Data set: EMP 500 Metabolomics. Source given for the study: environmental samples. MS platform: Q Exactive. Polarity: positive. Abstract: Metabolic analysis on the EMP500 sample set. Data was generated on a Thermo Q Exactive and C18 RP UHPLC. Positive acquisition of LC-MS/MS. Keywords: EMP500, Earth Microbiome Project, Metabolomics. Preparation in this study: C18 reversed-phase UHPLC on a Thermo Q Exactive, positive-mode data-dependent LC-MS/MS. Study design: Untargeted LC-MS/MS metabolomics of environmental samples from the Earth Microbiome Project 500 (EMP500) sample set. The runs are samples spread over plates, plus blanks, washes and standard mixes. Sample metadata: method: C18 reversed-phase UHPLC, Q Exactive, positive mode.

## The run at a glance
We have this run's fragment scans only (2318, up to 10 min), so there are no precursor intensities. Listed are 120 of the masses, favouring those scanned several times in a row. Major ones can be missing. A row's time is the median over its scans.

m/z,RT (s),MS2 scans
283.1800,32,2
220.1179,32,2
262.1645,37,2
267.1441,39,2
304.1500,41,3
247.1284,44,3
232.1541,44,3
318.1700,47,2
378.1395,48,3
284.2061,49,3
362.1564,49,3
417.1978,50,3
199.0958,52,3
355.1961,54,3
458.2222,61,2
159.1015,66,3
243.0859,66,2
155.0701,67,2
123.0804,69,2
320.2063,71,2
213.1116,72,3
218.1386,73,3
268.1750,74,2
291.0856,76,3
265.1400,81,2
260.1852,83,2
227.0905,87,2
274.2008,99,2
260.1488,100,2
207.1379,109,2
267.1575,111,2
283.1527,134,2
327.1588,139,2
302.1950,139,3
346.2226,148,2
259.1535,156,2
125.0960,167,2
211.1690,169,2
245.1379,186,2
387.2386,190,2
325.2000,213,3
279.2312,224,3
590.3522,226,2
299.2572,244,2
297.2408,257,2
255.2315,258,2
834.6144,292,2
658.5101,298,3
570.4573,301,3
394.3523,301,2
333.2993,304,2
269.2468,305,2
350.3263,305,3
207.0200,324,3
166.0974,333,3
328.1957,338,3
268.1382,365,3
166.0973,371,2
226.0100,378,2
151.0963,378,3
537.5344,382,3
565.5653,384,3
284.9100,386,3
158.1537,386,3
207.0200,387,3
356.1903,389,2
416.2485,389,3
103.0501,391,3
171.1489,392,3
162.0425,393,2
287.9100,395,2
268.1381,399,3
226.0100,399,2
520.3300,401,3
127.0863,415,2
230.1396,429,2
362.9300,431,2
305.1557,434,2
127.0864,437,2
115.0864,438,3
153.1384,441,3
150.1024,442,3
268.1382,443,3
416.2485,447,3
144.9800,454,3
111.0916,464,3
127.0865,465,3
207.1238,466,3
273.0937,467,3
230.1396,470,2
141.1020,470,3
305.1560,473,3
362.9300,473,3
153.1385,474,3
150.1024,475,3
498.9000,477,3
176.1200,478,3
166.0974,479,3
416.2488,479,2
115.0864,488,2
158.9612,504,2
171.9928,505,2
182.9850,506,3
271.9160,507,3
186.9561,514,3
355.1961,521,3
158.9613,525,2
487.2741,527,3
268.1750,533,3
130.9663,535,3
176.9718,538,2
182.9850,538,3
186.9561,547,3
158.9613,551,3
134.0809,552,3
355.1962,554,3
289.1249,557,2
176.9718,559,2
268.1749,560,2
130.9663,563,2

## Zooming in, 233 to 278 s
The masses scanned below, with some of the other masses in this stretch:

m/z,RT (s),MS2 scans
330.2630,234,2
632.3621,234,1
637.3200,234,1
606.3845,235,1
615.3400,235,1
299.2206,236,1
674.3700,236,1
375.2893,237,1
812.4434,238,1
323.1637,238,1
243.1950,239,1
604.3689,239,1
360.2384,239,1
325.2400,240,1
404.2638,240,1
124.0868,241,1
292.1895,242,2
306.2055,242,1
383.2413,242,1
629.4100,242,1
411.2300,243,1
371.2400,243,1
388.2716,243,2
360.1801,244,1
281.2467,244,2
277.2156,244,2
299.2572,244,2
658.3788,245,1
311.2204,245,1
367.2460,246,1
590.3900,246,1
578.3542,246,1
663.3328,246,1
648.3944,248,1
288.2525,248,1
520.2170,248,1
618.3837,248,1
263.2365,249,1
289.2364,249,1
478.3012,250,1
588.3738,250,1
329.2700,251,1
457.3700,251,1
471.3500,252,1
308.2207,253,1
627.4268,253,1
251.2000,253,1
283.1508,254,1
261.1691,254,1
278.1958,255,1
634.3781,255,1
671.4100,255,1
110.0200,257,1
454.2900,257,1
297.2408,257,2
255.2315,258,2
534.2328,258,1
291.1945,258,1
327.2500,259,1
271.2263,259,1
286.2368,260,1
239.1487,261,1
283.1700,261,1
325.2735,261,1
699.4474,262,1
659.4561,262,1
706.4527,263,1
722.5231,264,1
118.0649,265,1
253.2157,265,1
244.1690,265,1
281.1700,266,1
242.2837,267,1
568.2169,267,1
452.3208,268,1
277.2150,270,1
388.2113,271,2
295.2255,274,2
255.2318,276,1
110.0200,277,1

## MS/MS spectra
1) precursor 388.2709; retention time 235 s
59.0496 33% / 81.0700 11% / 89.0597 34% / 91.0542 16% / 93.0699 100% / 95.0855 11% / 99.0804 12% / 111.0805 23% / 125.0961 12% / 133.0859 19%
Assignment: Tentative composition C20H38NO6+. This ion alone may not settle the call.
Peaks:
- m/z 59.0496 C3H7O+
- m/z 81.0700 C6H9+
- m/z 89.0597 C4H9O2+
- m/z 91.0542 C7H7+
- m/z 93.0699 C7H9+
- m/z 95.0855 C7H11+
- m/z 99.0804 C6H11O+
- m/z 111.0805 C7H11O+
- m/z 125.0961 C8H13O+
- m/z 133.0859 C6H13O3+

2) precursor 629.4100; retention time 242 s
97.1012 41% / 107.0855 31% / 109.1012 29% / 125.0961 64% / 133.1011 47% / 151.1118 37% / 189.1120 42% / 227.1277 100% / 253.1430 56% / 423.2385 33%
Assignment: Low-mass fragments fit 151.1118 C10H15O+, 133.1011 C10H13+, 125.0961 C8H13O+, 109.1012 C8H13+, 107.0855 C8H11+, 97.1012 C7H13+. Formula: undetermined. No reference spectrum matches.

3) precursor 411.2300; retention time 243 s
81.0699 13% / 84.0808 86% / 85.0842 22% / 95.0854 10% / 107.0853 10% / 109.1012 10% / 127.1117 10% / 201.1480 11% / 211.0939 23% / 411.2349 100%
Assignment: Low-mass fragments fit 127.1117 C8H15O+, 109.1012 C8H13+, 107.0853 C8H11+, 95.0854 C7H11+, 84.0808 C5H10N+, 81.0699 C6H9+. Often a marker: 84.0808 (lysine or pipecolate immonium); isomers are possible. Ranked ion formulas (unconfirmed): C21H35N2O4S+ 0.09. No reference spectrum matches.

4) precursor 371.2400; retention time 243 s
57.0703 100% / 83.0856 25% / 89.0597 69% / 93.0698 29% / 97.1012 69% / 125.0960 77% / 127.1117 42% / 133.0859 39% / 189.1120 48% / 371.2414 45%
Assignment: Tentative composition C20H35O6+.
Peaks:
- m/z 57.0703 C4H9+
- m/z 83.0856 C6H11+
- m/z 89.0597 C4H9O2+
- m/z 93.0698 C7H9+
- m/z 97.1012 C7H13+
- m/z 125.0960 C8H13O+
- m/z 127.1117 C8H15O+
- m/z 133.0859 C6H13O3+
- m/z 189.1120 C9H17O4+
- m/z 371.2414 C20H35O6+ precursor

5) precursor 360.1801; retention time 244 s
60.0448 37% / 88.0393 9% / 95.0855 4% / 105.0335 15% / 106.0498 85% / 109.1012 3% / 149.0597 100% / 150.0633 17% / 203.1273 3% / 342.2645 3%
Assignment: Tentative composition C20H26NO5+. A better scan would help confirm this.
Peaks:
- m/z 60.0448 C2H6NO+
- m/z 88.0393 C3H6NO2+
- m/z 105.0335 C7H5O+
- m/z 106.0498 C3H8NO3+
- m/z 149.0597 C9H9O2+

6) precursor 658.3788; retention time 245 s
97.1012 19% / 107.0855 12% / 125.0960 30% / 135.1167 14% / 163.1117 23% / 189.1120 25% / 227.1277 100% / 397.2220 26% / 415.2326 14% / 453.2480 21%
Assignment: Ranked ion formulas (unconfirmed): C33H56NO12+ 0.65. Top candidate: [M+NH4]+ of C33H52O12. If C33H56NO12+: fragment formulas: 453.2480 C24H37O8+, 415.2326 C21H35O8+, 397.2220 C21H33O7+, 227.1277 C12H19O4+, 189.1120 C9H17O4+, 163.1117 C11H15O+, 135.1167 C10H15+, 125.0960 C8H13O+, 107.0855 C8H11+, 97.1012 C7H13+. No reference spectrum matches.

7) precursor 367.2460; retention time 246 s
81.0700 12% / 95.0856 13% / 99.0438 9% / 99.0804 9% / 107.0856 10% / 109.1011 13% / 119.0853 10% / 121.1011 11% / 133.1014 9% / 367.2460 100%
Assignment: Tentative composition C21H35O5+.
Peaks:
- m/z 81.0700 C6H9+
- m/z 95.0856 C7H11+
- m/z 99.0438 C5H7O2+
- m/z 99.0804 C6H11O+
- m/z 107.0856 C8H11+
- m/z 109.1011 C8H13+
- m/z 119.0853 C9H11+
- m/z 121.1011 C9H13+
- m/z 133.1014 C10H13+
- m/z 367.2460 C21H35O5+ precursor

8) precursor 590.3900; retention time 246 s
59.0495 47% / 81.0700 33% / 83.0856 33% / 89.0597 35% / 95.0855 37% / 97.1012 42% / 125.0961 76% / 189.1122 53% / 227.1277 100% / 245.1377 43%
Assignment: Ranked ion formulas (unconfirmed): C30H56NO10+ 0.76. If C30H56NO10+: fragment formulas: 245.1377 C12H21O5+, 227.1277 C12H19O4+, 189.1122 C9H17O4+, 125.0961 C8H13O+, 97.1012 C7H13+, 95.0855 C7H11+, 89.0597 C4H9O2+, 83.0856 C6H11+, 81.0700 C6H9+, 59.0495 C3H7O+. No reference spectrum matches.

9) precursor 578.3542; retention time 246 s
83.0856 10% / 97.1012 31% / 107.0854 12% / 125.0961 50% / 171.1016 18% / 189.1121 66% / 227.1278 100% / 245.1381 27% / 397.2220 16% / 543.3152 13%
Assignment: Tentative composition C28H52NO11+.
Peaks:
- m/z 83.0856 C6H11+
- m/z 97.1012 C7H13+
- m/z 107.0854 C8H11+
- m/z 125.0961 C8H13O+
- m/z 171.1016 C9H15O3+
- m/z 189.1121 C9H17O4+
- m/z 227.1278 C12H19O4+
- m/z 245.1381 C12H21O5+
- m/z 543.3152 C28H47O10+ loss of H2O + NH3

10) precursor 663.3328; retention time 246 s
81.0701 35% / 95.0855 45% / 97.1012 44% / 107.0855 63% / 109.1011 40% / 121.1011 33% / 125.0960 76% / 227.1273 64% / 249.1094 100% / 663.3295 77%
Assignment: Low-mass fragments fit 125.0960 C8H13O+, 121.1011 C9H13+, 109.1011 C8H13+, 107.0855 C8H11+, 97.1012 C7H13+, 95.0855 C7H11+, 81.0701 C6H9+. Ranked ion formulas (unconfirmed): C33H52NaO12+ 0.15. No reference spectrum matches.

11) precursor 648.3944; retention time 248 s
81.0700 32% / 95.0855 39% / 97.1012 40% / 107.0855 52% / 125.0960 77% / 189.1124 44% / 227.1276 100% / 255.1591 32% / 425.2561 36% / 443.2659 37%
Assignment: Tentative composition C32H58NO12+.
Peaks:
- m/z 81.0700 C6H9+
- m/z 95.0855 C7H11+
- m/z 97.1012 C7H13+
- m/z 107.0855 C8H11+
- m/z 125.0960 C8H13O+
- m/z 189.1124 C9H17O4+
- m/z 227.1276 C12H19O4+
- m/z 255.1591 C14H23O4+

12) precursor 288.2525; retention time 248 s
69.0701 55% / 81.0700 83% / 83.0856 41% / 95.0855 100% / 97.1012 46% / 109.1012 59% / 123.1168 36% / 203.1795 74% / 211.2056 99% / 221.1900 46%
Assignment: C16H34NO3+; most likely C16H30O3 as [M+NH4]+. No structure assigned.
Peaks:
- m/z 69.0701 C5H9+
- m/z 81.0700 C6H9+
- m/z 83.0856 C6H11+
- m/z 95.0855 C7H11+
- m/z 97.1012 C7H13+
- m/z 109.1012 C8H13+
- m/z 123.1168 C9H15+
- m/z 203.1795 C15H23+
- m/z 211.2056 C14H27O+ loss of C2H7NO2
- m/z 221.1900 C15H25O+

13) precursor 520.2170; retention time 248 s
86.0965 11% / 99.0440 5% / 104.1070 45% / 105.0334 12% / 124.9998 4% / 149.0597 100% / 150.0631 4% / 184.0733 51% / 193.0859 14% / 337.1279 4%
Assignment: Ranked ion formulas (unconfirmed): C26H34NO10+ 0.78. If C26H34NO10+: peaks explained: 337.1279 C17H21O7+, 193.0859 C11H13O3+, 149.0597 C9H9O2+, 105.0334 C7H5O+, 99.0440 C5H7O2+. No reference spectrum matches.

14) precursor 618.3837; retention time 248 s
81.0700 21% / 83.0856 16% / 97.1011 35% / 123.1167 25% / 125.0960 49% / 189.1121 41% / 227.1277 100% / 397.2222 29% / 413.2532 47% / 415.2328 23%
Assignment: Tentative composition C31H56NO11+.
Peaks:
- m/z 81.0700 C6H9+
- m/z 83.0856 C6H11+
- m/z 97.1011 C7H13+
- m/z 123.1167 C9H15+
- m/z 125.0960 C8H13O+
- m/z 189.1121 C9H17O4+
- m/z 227.1277 C12H19O4+
- m/z 397.2222 C21H33O7+
- m/z 413.2532 C22H37O7+
- m/z 415.2328 C21H35O8+

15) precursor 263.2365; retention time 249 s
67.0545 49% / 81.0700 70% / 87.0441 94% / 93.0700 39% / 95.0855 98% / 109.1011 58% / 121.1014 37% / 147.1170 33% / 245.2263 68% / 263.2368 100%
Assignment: Ion formula C18H31O+; adduct and structure open. Likely class: Fatty Acyls.
Peaks:
- m/z 67.0545 C5H7+
- m/z 81.0700 C6H9+
- m/z 93.0700 C7H9+
- m/z 95.0855 C7H11+
- m/z 109.1011 C8H13+
- m/z 121.1014 C9H13+
- m/z 147.1170 C11H15+
- m/z 245.2263 C18H29+ loss of H2O
- m/z 263.2368 C18H31O+ precursor

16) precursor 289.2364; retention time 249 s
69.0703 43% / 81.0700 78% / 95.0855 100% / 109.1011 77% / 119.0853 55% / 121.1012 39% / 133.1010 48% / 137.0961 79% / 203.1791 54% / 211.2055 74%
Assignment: C16H33O4+; most likely C16H32O4 as [M+H]+. No structure assigned.
Peaks:
- m/z 69.0703 C5H9+
- m/z 81.0700 C6H9+
- m/z 95.0855 C7H11+
- m/z 109.1011 C8H13+
- m/z 119.0853 C9H11+
- m/z 121.1012 C9H13+
- m/z 133.1010 C10H13+
- m/z 137.0961 C9H13O+
- m/z 203.1791 C15H23+
- m/z 211.2055 C14H27O+ loss of C2H6O3

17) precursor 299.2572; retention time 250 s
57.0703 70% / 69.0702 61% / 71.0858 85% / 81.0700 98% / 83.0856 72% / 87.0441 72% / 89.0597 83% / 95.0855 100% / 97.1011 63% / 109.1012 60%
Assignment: C18H35O3+; most likely C18H34O3 as [M+H]+. No structure assigned. Likely class: Fatty Acyls.
Peaks:
- m/z 57.0703 C4H9+
- m/z 69.0702 C5H9+
- m/z 71.0858 C5H11+
- m/z 81.0700 C6H9+
- m/z 83.0856 C6H11+
- m/z 87.0441 C4H7O2+
- m/z 95.0855 C7H11+
- m/z 97.1011 C7H13+
- m/z 109.1012 C8H13+

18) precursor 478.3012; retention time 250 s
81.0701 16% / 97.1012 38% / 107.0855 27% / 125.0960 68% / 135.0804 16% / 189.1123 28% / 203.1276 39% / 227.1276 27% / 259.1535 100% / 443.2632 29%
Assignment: Tentative composition C23H44NO9+.
Peaks:
- m/z 81.0701 C6H9+
- m/z 97.1012 C7H13+
- m/z 107.0855 C8H11+
- m/z 125.0960 C8H13O+
- m/z 135.0804 C9H11O+
- m/z 189.1123 C9H17O4+
- m/z 203.1276 C10H19O4+
- m/z 227.1276 C12H19O4+
- m/z 259.1535 C13H23O5+
- m/z 443.2632 C23H39O8+ loss of H2O + NH3

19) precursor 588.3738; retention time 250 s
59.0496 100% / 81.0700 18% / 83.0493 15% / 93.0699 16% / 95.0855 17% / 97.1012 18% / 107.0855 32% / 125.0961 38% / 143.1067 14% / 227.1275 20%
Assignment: C30H54NO10+; most likely C30H50O10 as [M+NH4]+. No structure assigned.
Peaks:
- m/z 59.0496 C3H7O+
- m/z 81.0700 C6H9+
- m/z 83.0493 C5H7O+
- m/z 93.0699 C7H9+
- m/z 95.0855 C7H11+
- m/z 97.1012 C7H13+
- m/z 107.0855 C8H11+
- m/z 125.0961 C8H13O+
- m/z 143.1067 C8H15O2+
- m/z 227.1275 C12H19O4+

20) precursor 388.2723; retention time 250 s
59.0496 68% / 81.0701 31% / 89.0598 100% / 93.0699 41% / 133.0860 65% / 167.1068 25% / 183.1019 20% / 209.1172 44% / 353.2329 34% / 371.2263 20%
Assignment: Low-mass fragments fit 133.0860 C6H13O3+, 93.0699 C7H9+, 89.0598 C4H9O2+, 81.0701 C6H9+, 59.0496 C3H7O+. Often a marker: 133.0860 (polyethylene glycol unit), 89.0598 (polyethylene glycol unit); isomers are possible. Formula: undetermined. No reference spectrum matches.

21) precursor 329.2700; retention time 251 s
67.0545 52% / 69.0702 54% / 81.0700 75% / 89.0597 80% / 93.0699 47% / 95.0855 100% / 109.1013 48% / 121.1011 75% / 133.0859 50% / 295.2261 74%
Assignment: Tentative composition C19H37O4+.
Peaks:
- m/z 67.0545 C5H7+
- m/z 69.0702 C5H9+
- m/z 81.0700 C6H9+
- m/z 93.0699 C7H9+
- m/z 95.0855 C7H11+
- m/z 109.1013 C8H13+
- m/z 121.1011 C9H13+
- m/z 295.2261 C18H31O3+

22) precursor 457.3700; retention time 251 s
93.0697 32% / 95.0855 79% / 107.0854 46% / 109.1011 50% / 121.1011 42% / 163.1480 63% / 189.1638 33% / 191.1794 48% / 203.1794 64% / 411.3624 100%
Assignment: C30H49O3+; most likely C30H48O3 as [M+H]+. No structure assigned.
Peaks:
- m/z 93.0697 C7H9+
- m/z 95.0855 C7H11+
- m/z 107.0854 C8H11+
- m/z 109.1011 C8H13+
- m/z 121.1011 C9H13+
- m/z 163.1480 C12H19+
- m/z 189.1638 C14H21+
- m/z 191.1794 C14H23+
- m/z 203.1794 C15H23+
- m/z 411.3624 C29H47O+ loss of CH2O2

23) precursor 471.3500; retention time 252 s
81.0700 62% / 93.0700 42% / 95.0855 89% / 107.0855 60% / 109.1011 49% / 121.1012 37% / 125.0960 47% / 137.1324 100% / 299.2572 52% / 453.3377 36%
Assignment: Ranked ion formulas (unconfirmed): C27H51O4S+ 0.68. If C27H51O4S+: fragments: 453.3377 C27H49O3S+, 299.2572 C18H35O3+, 137.1324 C10H17+, 125.0960 C8H13O+, 121.1012 C9H13+, 109.1011 C8H13+, 107.0855 C8H11+, 95.0855 C7H11+, 93.0700 C7H9+, 81.0700 C6H9+. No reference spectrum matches.

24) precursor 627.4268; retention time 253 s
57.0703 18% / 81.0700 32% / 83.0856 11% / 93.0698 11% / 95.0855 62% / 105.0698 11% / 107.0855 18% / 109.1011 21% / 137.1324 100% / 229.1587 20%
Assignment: Tentative composition C38H59O7+.
Peaks:
- m/z 57.0703 C4H9+
- m/z 81.0700 C6H9+
- m/z 83.0856 C6H11+
- m/z 93.0698 C7H9+
- m/z 95.0855 C7H11+
- m/z 105.0698 C8H9+
- m/z 107.0855 C8H11+
- m/z 109.1011 C8H13+
- m/z 137.1324 C10H17+
- m/z 229.1587 C16H21O+

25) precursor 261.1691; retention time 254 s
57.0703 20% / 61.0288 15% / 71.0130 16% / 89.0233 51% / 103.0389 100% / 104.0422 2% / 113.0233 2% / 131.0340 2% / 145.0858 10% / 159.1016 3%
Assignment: C13H25O5+; most likely C13H24O5 as [M+H]+. No structure assigned.
Peaks:
- m/z 57.0703 C4H9+
- m/z 61.0288 C2H5O2+
- m/z 71.0130 C3H3O2+
- m/z 89.0233 C3H5O3+
- m/z 103.0389 C4H7O3+
- m/z 145.0858 C7H13O3+

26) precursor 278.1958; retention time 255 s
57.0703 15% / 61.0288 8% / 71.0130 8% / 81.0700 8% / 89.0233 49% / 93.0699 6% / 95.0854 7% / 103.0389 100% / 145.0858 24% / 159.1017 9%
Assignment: Elutes with scan 25, and together they fit one molecule, C13H24O5, as [M+H]+ there and [M+NH4]+ here. The ion is then C13H28NO5+.
Peaks:
- m/z 57.0703 C4H9+
- m/z 61.0288 C2H5O2+
- m/z 71.0130 C3H3O2+
- m/z 81.0700 C6H9+
- m/z 89.0233 C3H5O3+
- m/z 93.0699 C7H9+
- m/z 95.0854 C7H11+
- m/z 103.0389 C4H7O3+
- m/z 145.0858 C7H13O3+
- m/z 159.1017 C8H15O3+

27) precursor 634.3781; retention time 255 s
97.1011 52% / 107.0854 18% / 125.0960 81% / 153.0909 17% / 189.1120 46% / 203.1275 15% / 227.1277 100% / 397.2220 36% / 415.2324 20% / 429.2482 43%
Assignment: C31H56NO12+; most likely C31H52O12 as [M+NH4]+. No structure assigned.
Peaks:
- m/z 97.1011 C7H13+
- m/z 107.0854 C8H11+
- m/z 125.0960 C8H13O+
- m/z 153.0909 C9H13O2+
- m/z 189.1120 C9H17O4+
- m/z 203.1275 C10H19O4+
- m/z 227.1277 C12H19O4+
- m/z 397.2220 C21H33O7+
- m/z 415.2324 C21H35O8+
- m/z 429.2482 C22H37O8+

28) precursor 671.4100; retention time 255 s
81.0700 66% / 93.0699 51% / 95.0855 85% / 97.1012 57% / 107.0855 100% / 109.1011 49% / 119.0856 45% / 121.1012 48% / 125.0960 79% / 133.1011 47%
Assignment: Low-mass fragments fit 133.1011 C10H13+, 125.0960 C8H13O+, 121.1012 C9H13+, 119.0856 C9H11+, 109.1011 C8H13+, 107.0855 C8H11+, 97.1012 C7H13+, 95.0855 C7H11+, 93.0699 C7H9+, 81.0700 C6H9+. Ranked ion formulas (unconfirmed): C34H59N2O11+ 0.21; C46H55O4+ 0.13. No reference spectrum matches.

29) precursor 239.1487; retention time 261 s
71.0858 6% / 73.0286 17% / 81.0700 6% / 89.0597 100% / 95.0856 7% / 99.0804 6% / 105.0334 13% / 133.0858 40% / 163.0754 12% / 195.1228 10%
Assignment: [M+H]+ of C10H22O6; probably pentaethylene glycol, OCCOCCOCCOCCOCCO or a near isomer.
Possible structures for C10H22O6 [M+H]+ (probability):
- pentaethylene glycol, OCCOCCOCCOCCOCCO 0.32
- something else 0.68
Peaks:
- m/z 71.0858 C5H11+
- m/z 73.0286 C3H5O2+
- m/z 81.0700 C6H9+
- m/z 89.0597 C4H9O2+
- m/z 95.0856 C7H11+
- m/z 99.0804 C6H11O+
- m/z 105.0334 C7H5O+
- m/z 133.0858 C6H13O3+
- m/z 195.1228 C8H19O5+ loss of C2H4O

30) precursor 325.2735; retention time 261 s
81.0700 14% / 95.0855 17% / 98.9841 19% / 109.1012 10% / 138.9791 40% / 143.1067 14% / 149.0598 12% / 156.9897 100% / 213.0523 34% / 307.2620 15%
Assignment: C20H37O3+; most likely C20H36O3 as [M+H]+. No structure assigned. Some main peaks are unassigned, so the spectrum may be mixed.

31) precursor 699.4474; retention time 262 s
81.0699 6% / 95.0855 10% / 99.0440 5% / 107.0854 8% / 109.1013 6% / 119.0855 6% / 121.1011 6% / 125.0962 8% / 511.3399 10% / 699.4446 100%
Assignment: Low-mass fragments fit 125.0962 C8H13O+, 121.1011 C9H13+, 119.0855 C9H11+, 109.1013 C8H13+, 107.0854 C8H11+, 99.0440 C5H7O2+, 95.0855 C7H11+, 81.0699 C6H9+. Ranked ion formulas (unconfirmed): C41H63O9+ 0.31. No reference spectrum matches.

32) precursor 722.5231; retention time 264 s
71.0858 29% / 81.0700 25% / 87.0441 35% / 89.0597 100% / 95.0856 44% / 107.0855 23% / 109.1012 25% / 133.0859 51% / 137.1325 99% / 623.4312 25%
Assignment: Low-mass fragments fit 137.1325 C10H17+, 133.0859 C6H13O3+, 109.1012 C8H13+, 107.0855 C8H11+, 95.0856 C7H11+, 89.0597 C4H9O2+, 87.0441 C4H7O2+, 81.0700 C6H9+, 71.0858 C5H11+. Often a marker: 133.0859 (polyethylene glycol unit), 89.0597 (polyethylene glycol unit); isomers are possible. Formula: undetermined. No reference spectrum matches.

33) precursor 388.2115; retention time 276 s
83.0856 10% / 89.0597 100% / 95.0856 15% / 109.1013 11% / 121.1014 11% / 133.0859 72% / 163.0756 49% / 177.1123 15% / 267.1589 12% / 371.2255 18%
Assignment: Tentative composition C22H30NO5+.
Peaks:
- m/z 83.0856 C6H11+
- m/z 95.0856 C7H11+
- m/z 109.1013 C8H13+
- m/z 121.1014 C9H13+
- m/z 163.0756 C10H11O2+
- m/z 267.1589 C15H23O4+

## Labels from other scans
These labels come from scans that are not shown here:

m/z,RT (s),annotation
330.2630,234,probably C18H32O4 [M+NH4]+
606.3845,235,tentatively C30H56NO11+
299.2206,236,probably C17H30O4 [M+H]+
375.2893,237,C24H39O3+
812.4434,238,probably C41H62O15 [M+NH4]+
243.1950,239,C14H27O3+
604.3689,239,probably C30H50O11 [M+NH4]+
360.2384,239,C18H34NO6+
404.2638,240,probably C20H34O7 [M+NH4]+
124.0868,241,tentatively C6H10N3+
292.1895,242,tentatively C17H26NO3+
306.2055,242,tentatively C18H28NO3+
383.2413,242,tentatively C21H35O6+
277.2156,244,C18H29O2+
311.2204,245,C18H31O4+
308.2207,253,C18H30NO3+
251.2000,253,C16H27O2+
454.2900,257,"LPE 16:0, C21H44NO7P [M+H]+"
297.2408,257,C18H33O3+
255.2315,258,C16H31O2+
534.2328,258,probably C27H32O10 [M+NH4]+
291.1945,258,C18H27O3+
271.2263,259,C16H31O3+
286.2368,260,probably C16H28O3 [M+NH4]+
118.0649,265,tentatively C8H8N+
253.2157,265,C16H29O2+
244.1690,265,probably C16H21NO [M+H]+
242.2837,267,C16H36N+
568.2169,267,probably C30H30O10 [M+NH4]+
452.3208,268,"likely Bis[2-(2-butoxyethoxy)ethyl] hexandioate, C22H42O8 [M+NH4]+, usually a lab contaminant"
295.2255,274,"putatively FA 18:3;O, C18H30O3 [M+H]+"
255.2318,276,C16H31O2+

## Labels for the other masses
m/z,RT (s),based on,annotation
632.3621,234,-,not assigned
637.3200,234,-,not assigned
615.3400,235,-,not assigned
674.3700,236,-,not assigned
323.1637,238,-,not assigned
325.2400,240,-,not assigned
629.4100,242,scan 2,not assigned
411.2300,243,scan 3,not assigned
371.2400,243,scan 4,tentatively C20H35O6+
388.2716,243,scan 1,tentatively C20H38NO6+
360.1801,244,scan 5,tentatively C20H26NO5+
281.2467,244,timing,probably [M+H-H2O]+ of the molecule that gives 299.2572 (C18H34O3)
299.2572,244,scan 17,probably C18H34O3 [M+H]+
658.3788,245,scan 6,not assigned
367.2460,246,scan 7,tentatively C21H35O5+
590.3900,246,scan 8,not assigned
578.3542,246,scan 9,tentatively C28H52NO11+
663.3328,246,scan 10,not assigned
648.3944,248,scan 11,tentatively C32H58NO12+
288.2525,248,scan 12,probably C16H30O3 [M+NH4]+
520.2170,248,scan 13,not assigned
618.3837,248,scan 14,tentatively C31H56NO11+
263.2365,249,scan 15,C18H31O+
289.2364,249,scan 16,probably C16H32O4 [M+H]+
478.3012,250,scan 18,tentatively C23H44NO9+
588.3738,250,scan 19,probably C30H50O10 [M+NH4]+
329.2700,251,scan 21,tentatively C19H37O4+
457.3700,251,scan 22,probably C30H48O3 [M+H]+
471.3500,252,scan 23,not assigned
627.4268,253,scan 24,tentatively C38H59O7+
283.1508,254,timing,probably [M+Na]+ of the molecule that gives 261.1691 (C13H24O5)
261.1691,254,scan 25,probably C13H24O5 [M+H]+
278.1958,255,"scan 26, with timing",probably [M+NH4]+ of the molecule that gives 261.1691 (C13H24O5)
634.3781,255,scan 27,probably C31H52O12 [M+NH4]+
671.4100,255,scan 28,not assigned
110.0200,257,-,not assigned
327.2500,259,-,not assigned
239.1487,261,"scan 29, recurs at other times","likely pentaethylene glycol or an isomer, C10H22O6 [M+H]+, usually a lab contaminant (perhaps background, or a peak's tail)"
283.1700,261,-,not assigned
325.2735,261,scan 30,probably C20H36O3 [M+H]+ (the spectrum may be mixed)
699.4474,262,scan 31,not assigned
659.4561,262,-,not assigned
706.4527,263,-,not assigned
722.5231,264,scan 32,not assigned
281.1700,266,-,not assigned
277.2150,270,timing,probably [M+H-H2O]+ of the molecule that gives 295.2255 (putatively FA 18:3;O)
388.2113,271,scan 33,tentatively C22H30NO5+
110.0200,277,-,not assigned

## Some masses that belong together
- At 244 s, 2 masses probably come from one molecule, C18H34O3: 299.2572 [M+H]+ and 281.2467 [M+H-H2O]+.
- At 254 s, 3 masses probably come from one molecule, C13H24O5: 261.1691 [M+H]+, 283.1508 [M+Na]+ and 278.1958 [M+NH4]+.
- At 274 s, 2 masses probably come from one molecule, putatively FA 18:3;O (C18H30O3): 295.2255 [M+H]+ and 277.2150 [M+H-H2O]+.